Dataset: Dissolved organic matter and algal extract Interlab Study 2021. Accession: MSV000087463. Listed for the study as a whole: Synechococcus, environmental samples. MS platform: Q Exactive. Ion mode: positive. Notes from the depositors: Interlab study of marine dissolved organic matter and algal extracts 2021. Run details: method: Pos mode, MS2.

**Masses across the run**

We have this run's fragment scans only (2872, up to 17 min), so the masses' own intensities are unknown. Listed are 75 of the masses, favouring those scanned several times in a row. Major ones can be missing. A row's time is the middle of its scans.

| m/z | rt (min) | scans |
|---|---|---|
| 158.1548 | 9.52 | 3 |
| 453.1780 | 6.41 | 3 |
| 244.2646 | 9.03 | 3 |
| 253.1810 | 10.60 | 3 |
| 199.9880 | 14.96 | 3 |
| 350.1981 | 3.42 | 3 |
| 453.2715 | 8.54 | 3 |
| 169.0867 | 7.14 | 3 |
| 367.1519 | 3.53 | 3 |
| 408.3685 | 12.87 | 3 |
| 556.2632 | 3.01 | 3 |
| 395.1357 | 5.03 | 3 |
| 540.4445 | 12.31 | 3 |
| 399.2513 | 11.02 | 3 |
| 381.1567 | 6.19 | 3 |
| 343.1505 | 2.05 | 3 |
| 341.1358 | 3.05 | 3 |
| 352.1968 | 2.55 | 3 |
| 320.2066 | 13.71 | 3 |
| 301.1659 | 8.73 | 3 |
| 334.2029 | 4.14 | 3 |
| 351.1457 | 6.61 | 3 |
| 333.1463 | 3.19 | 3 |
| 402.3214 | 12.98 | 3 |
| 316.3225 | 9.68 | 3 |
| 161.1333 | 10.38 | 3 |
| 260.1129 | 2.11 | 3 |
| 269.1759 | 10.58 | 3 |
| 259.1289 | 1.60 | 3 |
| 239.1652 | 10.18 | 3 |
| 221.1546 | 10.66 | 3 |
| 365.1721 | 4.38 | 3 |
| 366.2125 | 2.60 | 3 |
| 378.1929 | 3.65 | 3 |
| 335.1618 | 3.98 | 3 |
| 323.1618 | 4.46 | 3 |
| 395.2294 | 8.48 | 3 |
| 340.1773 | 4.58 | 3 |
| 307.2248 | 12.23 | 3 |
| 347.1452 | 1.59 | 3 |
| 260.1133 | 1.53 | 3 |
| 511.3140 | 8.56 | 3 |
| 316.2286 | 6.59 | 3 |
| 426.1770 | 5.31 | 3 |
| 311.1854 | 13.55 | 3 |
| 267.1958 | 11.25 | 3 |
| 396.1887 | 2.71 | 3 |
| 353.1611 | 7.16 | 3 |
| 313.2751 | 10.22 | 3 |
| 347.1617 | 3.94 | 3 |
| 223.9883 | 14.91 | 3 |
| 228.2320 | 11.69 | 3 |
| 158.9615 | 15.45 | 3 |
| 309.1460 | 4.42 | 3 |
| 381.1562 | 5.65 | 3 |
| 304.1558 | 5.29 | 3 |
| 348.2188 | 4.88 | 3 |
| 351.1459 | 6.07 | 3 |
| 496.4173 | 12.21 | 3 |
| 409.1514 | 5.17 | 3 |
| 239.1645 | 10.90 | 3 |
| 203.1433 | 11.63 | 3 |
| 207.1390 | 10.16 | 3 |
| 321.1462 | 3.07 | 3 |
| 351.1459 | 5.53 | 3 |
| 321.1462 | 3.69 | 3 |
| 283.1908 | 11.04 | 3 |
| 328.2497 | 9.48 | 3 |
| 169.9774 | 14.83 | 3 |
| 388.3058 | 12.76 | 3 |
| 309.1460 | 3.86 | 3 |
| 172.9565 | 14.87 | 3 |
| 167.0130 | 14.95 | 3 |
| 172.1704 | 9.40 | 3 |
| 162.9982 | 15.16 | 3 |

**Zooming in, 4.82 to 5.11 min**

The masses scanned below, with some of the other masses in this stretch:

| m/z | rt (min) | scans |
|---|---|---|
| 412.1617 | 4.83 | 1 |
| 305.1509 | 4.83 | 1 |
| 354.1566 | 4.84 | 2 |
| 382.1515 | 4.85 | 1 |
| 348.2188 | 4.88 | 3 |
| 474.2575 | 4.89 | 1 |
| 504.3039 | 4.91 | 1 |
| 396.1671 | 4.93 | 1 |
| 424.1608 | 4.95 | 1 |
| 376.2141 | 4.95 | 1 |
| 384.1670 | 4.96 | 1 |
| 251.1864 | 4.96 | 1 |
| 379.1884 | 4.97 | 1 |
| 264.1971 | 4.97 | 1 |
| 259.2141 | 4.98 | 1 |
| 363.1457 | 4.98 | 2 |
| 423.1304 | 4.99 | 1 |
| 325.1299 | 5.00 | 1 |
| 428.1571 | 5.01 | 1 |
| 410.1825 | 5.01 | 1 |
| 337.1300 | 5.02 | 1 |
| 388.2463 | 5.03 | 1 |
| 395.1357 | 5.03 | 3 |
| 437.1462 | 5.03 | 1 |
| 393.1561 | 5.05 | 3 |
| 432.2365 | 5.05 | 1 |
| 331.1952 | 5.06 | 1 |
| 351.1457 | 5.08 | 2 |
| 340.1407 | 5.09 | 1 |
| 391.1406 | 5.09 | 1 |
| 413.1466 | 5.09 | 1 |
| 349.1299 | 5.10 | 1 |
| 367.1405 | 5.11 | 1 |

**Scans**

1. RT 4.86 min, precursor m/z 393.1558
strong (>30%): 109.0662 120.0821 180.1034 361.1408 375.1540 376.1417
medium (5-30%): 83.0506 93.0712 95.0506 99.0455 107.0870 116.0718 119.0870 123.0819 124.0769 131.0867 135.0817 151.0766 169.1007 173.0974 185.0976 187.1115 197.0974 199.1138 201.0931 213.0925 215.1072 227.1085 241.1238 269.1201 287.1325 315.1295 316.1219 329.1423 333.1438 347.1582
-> Losses from the precursor: C6H12O6 to 213.0925. Low-mass fragments fit 131.0867 C10H11+, 124.0769 C7H10NO+, 120.0821 C8H10N+, 119.0870 C9H11+, 116.0718 C5H10NO2+, 109.0662 C7H9O+, 107.0870 C8H11+, 99.0455 C5H7O2+, 93.0712 C7H9+. Commonly read as 120.0821 (phenylalanine immonium), though other structures fit. No formula scored well. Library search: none.

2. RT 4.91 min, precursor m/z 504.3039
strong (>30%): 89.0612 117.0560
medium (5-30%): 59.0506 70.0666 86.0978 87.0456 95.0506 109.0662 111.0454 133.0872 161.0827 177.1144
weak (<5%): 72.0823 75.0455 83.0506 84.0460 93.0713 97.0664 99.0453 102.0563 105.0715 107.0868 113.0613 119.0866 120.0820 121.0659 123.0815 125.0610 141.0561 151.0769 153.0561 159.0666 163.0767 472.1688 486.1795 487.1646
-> [M+NH4]+ of C21H42O12, probably COC(=O)COCCOCCOCCOCCOCCOCCOCCOCCOCCO. Confidence 0.74. Class: Carboxylic acids and derivatives.
Possible structures for C21H42O12 [M+NH4]+ (probability): COC(=O)COCCOCCOCCOCCOCCOCCOCCOCCOCCO (74%) | other (26%)
Fragment ions: 177.1144 = C8H17O4+ (*CCOCCOCCOCCO) | 163.0767 = C10H11O2+ | 161.0827 = C7H13O4+ | 117.0560 = C5H9O3+ | 111.0454 = C6H7O2+ | 109.0662 = C7H9O+ | 107.0868 = C8H11+ | 95.0506 = C6H7O+ | 93.0713 = C7H9+ | 89.0612 = C4H9O2+ (*CCOCCO) | 87.0456 = C4H7O2+ | 83.0506 = C5H7O+ | 75.0455 = C3H7O2+ | 59.0506 = C3H7O+

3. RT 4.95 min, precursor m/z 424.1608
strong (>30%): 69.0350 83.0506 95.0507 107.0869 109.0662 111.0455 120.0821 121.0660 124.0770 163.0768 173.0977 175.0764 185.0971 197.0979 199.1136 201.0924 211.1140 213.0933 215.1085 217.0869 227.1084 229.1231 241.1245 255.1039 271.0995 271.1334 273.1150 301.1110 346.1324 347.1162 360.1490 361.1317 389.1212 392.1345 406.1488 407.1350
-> Tentative composition C20H26NO9+. This scan alone may not settle the call. Confidence 0.80.
Fragment ions: 361.1317 = C19H21O7+ | 347.1162 = C18H19O7+ | 346.1324 = C18H20NO6+ | 273.1150 = C16H17O4+ | 271.0995 = C16H15O4+ | 255.1039 = C16H15O3+ | 241.1245 = C16H17O2+ | 227.1084 = C15H15O2+ | 217.0869 = C13H13O3+ | 215.1085 = C14H15O2+ | 213.0933 = C14H13O2+ | 211.1140 = C15H15O+ | 201.0924 = C13H13O2+ | 199.1136 = C14H15O+ | 197.0979 = C14H13O+ | 185.0971 = C13H13O+ | 175.0764 = C11H11O2+ | 173.0977 = C12H13O+ | 163.0768 = C10H11O2+ | 121.0660 = C8H9O+ | 111.0455 = C6H7O2+ | 109.0662 = C7H9O+ | 107.0869 = C8H11+ | 95.0507 = C6H7O+ | 83.0506 = C5H7O+ | 69.0350 = C4H5O+

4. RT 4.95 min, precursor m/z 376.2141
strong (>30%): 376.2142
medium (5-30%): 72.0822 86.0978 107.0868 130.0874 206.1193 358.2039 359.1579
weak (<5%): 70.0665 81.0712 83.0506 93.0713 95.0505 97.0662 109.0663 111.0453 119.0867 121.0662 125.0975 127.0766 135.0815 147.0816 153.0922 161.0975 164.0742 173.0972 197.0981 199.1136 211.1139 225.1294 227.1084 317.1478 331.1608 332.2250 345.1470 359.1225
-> Tentative composition C21H30NO5+. Confidence 0.89.
Fragment ions: 376.2142 = precursor | 358.2039 = C21H28NO4+ | 332.2250 = C20H30NO3+ | 227.1084 = C15H15O2+ | 225.1294 = C16H17O+ | 211.1139 = C15H15O+ | 206.1193 = C12H16NO2+ | 199.1136 = C14H15O+ | 197.0981 = C14H13O+ | 173.0972 = C12H13O+ | 161.0975 = C11H13O+ | 153.0922 = C9H13O2+ | 147.0816 = C10H11O+ | 130.0874 = C6H12NO2+ | 127.0766 = C7H11O2+ | 125.0975 = C8H13O+ | 121.0662 = C8H9O+ | 119.0867 = C9H11+ | 111.0453 = C6H7O2+ | 109.0663 = C7H9O+ | 107.0868 = C8H11+ | 97.0662 = C6H9O+ | 95.0505 = C6H7O+ | 93.0713 = C7H9+ | 86.0978 = C5H12N+ | 83.0506 = C5H7O+ | 81.0712 = C6H9+ | 72.0822 = C4H10N+ | 70.0665 = C4H8N+

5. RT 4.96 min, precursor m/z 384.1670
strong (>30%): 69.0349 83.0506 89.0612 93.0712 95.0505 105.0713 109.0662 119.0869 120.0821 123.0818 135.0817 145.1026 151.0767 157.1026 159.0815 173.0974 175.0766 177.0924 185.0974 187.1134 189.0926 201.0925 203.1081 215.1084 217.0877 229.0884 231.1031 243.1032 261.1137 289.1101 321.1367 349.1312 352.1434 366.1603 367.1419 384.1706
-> Composition C18H26NO8+; not identified further. Confidence 1.00.
Fragment ions: 384.1706 = precursor | 367.1419 = C18H23O8+ | 352.1434 = C17H22NO7+ | 349.1312 = C18H21O7+ | 321.1367 = C17H21O6+ | 289.1101 = C16H17O5+ | 261.1137 = C15H17O4+ | 243.1032 = C15H15O3+ | 231.1031 = C14H15O3+ | 217.0877 = C13H13O3+ | 215.1084 = C14H15O2+ | 203.1081 = C13H15O2+ | 201.0925 = C13H13O2+ | 189.0926 = C12H13O2+ | 187.1134 = C13H15O+ | 185.0974 = C13H13O+ | 177.0924 = C11H13O2+ | 175.0766 = C11H11O2+ | 173.0974 = C12H13O+ | 159.0815 = C11H11O+ | 157.1026 = C12H13+ | 151.0767 = C9H11O2+ | 119.0869 = C9H11+ | 109.0662 = C7H9O+ | 105.0713 = C8H9+ | 95.0505 = C6H7O+ | 93.0712 = C7H9+ | 89.0612 = C4H9O2+ | 83.0506 = C5H7O+ | 69.0349 = C4H5O+

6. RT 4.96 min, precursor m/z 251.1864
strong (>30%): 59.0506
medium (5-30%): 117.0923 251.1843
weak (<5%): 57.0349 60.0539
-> Tentative composition C12H27O5+. This spectrum alone may not be enough to confirm it. Confidence 0.76.
Possible structures for C12H26O5 [M+H]+ (probability): Tetrapropylene glycol, CC(O)COC(C)COC(C)COC(C)CO (21%) | other (79%)
Fragment ions: 117.0923 = C6H13O2+ | 59.0506 = C3H7O+ | 57.0349 = C3H5O+

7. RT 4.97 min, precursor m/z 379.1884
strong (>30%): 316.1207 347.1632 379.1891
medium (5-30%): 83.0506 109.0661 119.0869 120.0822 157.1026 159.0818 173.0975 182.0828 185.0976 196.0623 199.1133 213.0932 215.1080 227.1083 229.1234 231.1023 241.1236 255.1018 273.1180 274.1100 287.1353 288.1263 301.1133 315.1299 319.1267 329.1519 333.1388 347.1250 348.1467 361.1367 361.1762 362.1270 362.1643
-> Losses from the precursor: NH3 to 362.1643, CH5N to 348.1467, CH4O to 347.1632, C3H9NO2 to 288.1263. Low-mass fragments fit 157.1026 C12H13+, 120.0822 C8H10N+, 119.0869 C9H11+, 109.0661 C7H9O+. Commonly read as 120.0822 (phenylalanine immonium), though other structures fit. No formula scored well. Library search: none.

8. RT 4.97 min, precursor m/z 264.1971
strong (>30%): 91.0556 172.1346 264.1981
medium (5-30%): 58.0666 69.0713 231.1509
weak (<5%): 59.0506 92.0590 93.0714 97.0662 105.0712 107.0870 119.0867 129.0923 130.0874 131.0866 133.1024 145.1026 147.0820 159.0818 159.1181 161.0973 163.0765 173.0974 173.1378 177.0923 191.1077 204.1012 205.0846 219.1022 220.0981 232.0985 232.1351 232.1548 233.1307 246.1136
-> Likely formula C16H26NO2 ([M]+, ion C16H26NO2+). Confidence 0.87. Class: Benzene and substituted derivatives.
Fragment ions: 264.1981 = precursor | 172.1346 = C9H18NO2+ | 129.0923 = C7H13O2+ | 119.0867 = C9H11+ | 91.0556 = C7H7+ | 69.0713 = C5H9+ | 59.0506 = C3H7O+ | 58.0666 = C3H8N+

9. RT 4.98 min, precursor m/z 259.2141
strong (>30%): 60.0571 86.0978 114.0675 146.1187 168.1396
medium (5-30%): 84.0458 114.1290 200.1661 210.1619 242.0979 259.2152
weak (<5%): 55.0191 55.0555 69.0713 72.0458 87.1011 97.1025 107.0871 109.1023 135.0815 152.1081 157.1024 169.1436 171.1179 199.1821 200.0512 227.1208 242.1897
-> Low-mass fragments fit 168.1396 C10H18NO+, 146.1187 C7H16NO2+, 114.1290 C7H16N+, 114.0675 C4H8N3O+. No formula scored well. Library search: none.

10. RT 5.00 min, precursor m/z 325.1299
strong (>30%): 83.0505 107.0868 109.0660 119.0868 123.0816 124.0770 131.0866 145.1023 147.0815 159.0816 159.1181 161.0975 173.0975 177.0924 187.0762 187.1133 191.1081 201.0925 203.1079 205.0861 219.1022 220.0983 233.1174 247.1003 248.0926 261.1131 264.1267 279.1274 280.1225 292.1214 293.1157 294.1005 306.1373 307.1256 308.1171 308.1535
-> Likely formula C16H20O7 ([M+H]+, ion C16H21O7+). Confidence 0.86.
Fragment ions: 203.1079 = C13H15O2+ | 201.0925 = C13H13O2+ | 191.1081 = C12H15O2+ | 187.1133 = C13H15O+ | 187.0762 = C12H11O2+ | 177.0924 = C11H13O2+ | 173.0975 = C12H13O+ | 161.0975 = C11H13O+ | 159.1181 = C12H15+ | 159.0816 = C11H11O+ | 147.0815 = C10H11O+ | 131.0866 = C10H11+ | 119.0868 = C9H11+ | 109.0660 = C7H9O+ | 107.0868 = C8H11+ | 83.0505 = C5H7O+

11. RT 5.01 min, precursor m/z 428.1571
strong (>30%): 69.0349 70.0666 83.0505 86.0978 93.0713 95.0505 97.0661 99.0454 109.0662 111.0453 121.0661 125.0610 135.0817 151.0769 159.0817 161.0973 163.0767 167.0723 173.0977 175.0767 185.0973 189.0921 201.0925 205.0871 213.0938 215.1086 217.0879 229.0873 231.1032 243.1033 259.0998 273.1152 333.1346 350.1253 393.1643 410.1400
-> Tentative composition C19H26NO10+. Confidence 0.84.
Fragment ions: 273.1152 = C16H17O4+ | 259.0998 = C15H15O4+ | 243.1033 = C15H15O3+ | 231.1032 = C14H15O3+ | 229.0873 = C14H13O3+ | 217.0879 = C13H13O3+ | 215.1086 = C14H15O2+ | 213.0938 = C14H13O2+ | 205.0871 = C12H13O3+ | 201.0925 = C13H13O2+ | 189.0921 = C12H13O2+ | 185.0973 = C13H13O+ | 175.0767 = C11H11O2+ | 173.0977 = C12H13O+ | 167.0723 = C9H11O3+ | 163.0767 = C10H11O2+ | 161.0973 = C11H13O+ | 159.0817 = C11H11O+ | 151.0769 = C9H11O2+ | 125.0610 = C7H9O2+ | 121.0661 = C8H9O+ | 111.0453 = C6H7O2+ | 109.0662 = C7H9O+ | 99.0454 = C5H7O2+ | 97.0661 = C6H9O+ | 95.0505 = C6H7O+ | 93.0713 = C7H9+ | 83.0505 = C5H7O+ | 69.0349 = C4H5O+

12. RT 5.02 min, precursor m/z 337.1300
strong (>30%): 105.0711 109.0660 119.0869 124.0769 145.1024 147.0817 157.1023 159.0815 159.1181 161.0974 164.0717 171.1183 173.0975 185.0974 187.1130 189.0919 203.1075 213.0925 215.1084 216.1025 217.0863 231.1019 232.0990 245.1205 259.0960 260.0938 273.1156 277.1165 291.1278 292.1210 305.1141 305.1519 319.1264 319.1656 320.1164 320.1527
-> Tentative composition C17H21O7+.

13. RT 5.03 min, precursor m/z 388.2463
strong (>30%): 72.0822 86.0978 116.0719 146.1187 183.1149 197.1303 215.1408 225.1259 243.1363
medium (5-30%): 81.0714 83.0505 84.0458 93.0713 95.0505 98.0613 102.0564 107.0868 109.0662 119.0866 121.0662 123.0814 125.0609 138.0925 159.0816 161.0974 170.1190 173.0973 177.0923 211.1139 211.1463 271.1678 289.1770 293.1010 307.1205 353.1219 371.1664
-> Low-mass fragments fit 170.1190 C9H16NO2+, 146.1187 C7H16NO2+, 138.0925 C8H12NO+, 125.0609 C7H9O2+, 121.0662 C8H9O+, 119.0866 C9H11+, 116.0719 C5H10NO2+, 109.0662 C7H9O+, 107.0868 C8H11+, 102.0564 C4H8NO2+, 98.0613 C5H8NO+, 95.0505 C6H7O+, 93.0713 C7H9+. No formula scored well. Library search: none.

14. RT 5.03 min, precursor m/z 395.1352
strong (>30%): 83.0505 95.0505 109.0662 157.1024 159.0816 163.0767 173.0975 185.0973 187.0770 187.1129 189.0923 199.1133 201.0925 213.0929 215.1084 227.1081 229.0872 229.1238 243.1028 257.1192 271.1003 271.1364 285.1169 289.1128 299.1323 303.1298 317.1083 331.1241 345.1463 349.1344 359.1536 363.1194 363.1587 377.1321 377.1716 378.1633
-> Tentative composition C19H23O9+. Confidence 0.57.
Fragment ions: 257.1192 = C16H17O3+ | 243.1028 = C15H15O3+ | 229.1238 = C15H17O2+ | 229.0872 = C14H13O3+ | 227.1081 = C15H15O2+ | 215.1084 = C14H15O2+ | 213.0929 = C14H13O2+ | 201.0925 = C13H13O2+ | 199.1133 = C14H15O+ | 189.0923 = C12H13O2+ | 187.1129 = C13H15O+ | 187.0770 = C12H11O2+ | 185.0973 = C13H13O+ | 173.0975 = C12H13O+ | 163.0767 = C10H11O2+ | 159.0816 = C11H11O+ | 157.1024 = C12H13+ | 109.0662 = C7H9O+ | 95.0505 = C6H7O+ | 83.0505 = C5H7O+

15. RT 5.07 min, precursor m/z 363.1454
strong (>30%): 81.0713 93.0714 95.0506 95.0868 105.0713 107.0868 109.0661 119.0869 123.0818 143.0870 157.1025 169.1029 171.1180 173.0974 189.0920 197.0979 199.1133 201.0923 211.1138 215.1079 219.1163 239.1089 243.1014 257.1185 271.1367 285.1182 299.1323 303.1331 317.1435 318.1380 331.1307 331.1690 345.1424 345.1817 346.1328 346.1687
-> Likely formula C19H22O7 ([M+H]+, ion C19H23O7+). Confidence 0.95.
Fragment ions: 239.1089 = C16H15O2+ | 215.1079 = C14H15O2+ | 211.1138 = C15H15O+ | 201.0923 = C13H13O2+ | 199.1133 = C14H15O+ | 197.0979 = C14H13O+ | 189.0920 = C12H13O2+ | 173.0974 = C12H13O+ | 171.1180 = C13H15+ | 169.1029 = C13H13+ | 157.1025 = C12H13+ | 143.0870 = C11H11+ | 119.0869 = C9H11+ | 109.0661 = C7H9O+ | 107.0868 = C8H11+ | 105.0713 = C8H9+ | 95.0868 = C7H11+ | 95.0506 = C6H7O+ | 93.0714 = C7H9+ | 81.0713 = C6H9+

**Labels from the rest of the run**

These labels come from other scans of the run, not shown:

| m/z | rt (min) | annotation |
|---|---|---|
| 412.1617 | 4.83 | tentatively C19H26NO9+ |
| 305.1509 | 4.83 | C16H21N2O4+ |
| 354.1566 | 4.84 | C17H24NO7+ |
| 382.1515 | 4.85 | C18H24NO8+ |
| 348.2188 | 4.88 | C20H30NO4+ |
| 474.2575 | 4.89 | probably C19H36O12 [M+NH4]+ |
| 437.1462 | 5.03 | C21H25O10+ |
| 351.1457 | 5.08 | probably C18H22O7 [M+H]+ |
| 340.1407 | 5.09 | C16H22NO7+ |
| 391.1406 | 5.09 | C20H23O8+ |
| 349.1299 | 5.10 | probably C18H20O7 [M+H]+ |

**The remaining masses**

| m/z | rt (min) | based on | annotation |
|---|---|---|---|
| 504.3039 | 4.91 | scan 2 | likely COC(=O)COCCOCCOCCOCCOCCOCCOCCOCCOCCO, C21H42O12 [M+NH4]+, usually a lab contaminant |
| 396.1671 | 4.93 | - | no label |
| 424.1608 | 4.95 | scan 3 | tentatively C20H26NO9+ |
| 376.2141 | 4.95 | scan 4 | tentatively C21H30NO5+ |
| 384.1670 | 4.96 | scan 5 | C18H26NO8+ |
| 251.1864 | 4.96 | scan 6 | tentatively C12H27O5+ |
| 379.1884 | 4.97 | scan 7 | no label |
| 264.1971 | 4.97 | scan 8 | probably C16H26NO2 [M]+ |
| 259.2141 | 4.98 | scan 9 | no label |
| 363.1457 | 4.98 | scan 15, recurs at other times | probably C19H22O7 [M+H]+ (perhaps background, or a peak's tail) |
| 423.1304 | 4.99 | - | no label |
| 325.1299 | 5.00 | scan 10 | probably C16H20O7 [M+H]+ |
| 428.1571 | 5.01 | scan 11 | tentatively C19H26NO10+ |
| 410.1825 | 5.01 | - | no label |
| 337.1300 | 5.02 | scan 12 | tentatively C17H21O7+ |
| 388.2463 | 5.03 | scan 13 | no label |
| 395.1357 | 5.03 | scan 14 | tentatively C19H23O9+ |
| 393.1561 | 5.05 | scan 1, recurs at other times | no label (perhaps background, or a peak's tail) |
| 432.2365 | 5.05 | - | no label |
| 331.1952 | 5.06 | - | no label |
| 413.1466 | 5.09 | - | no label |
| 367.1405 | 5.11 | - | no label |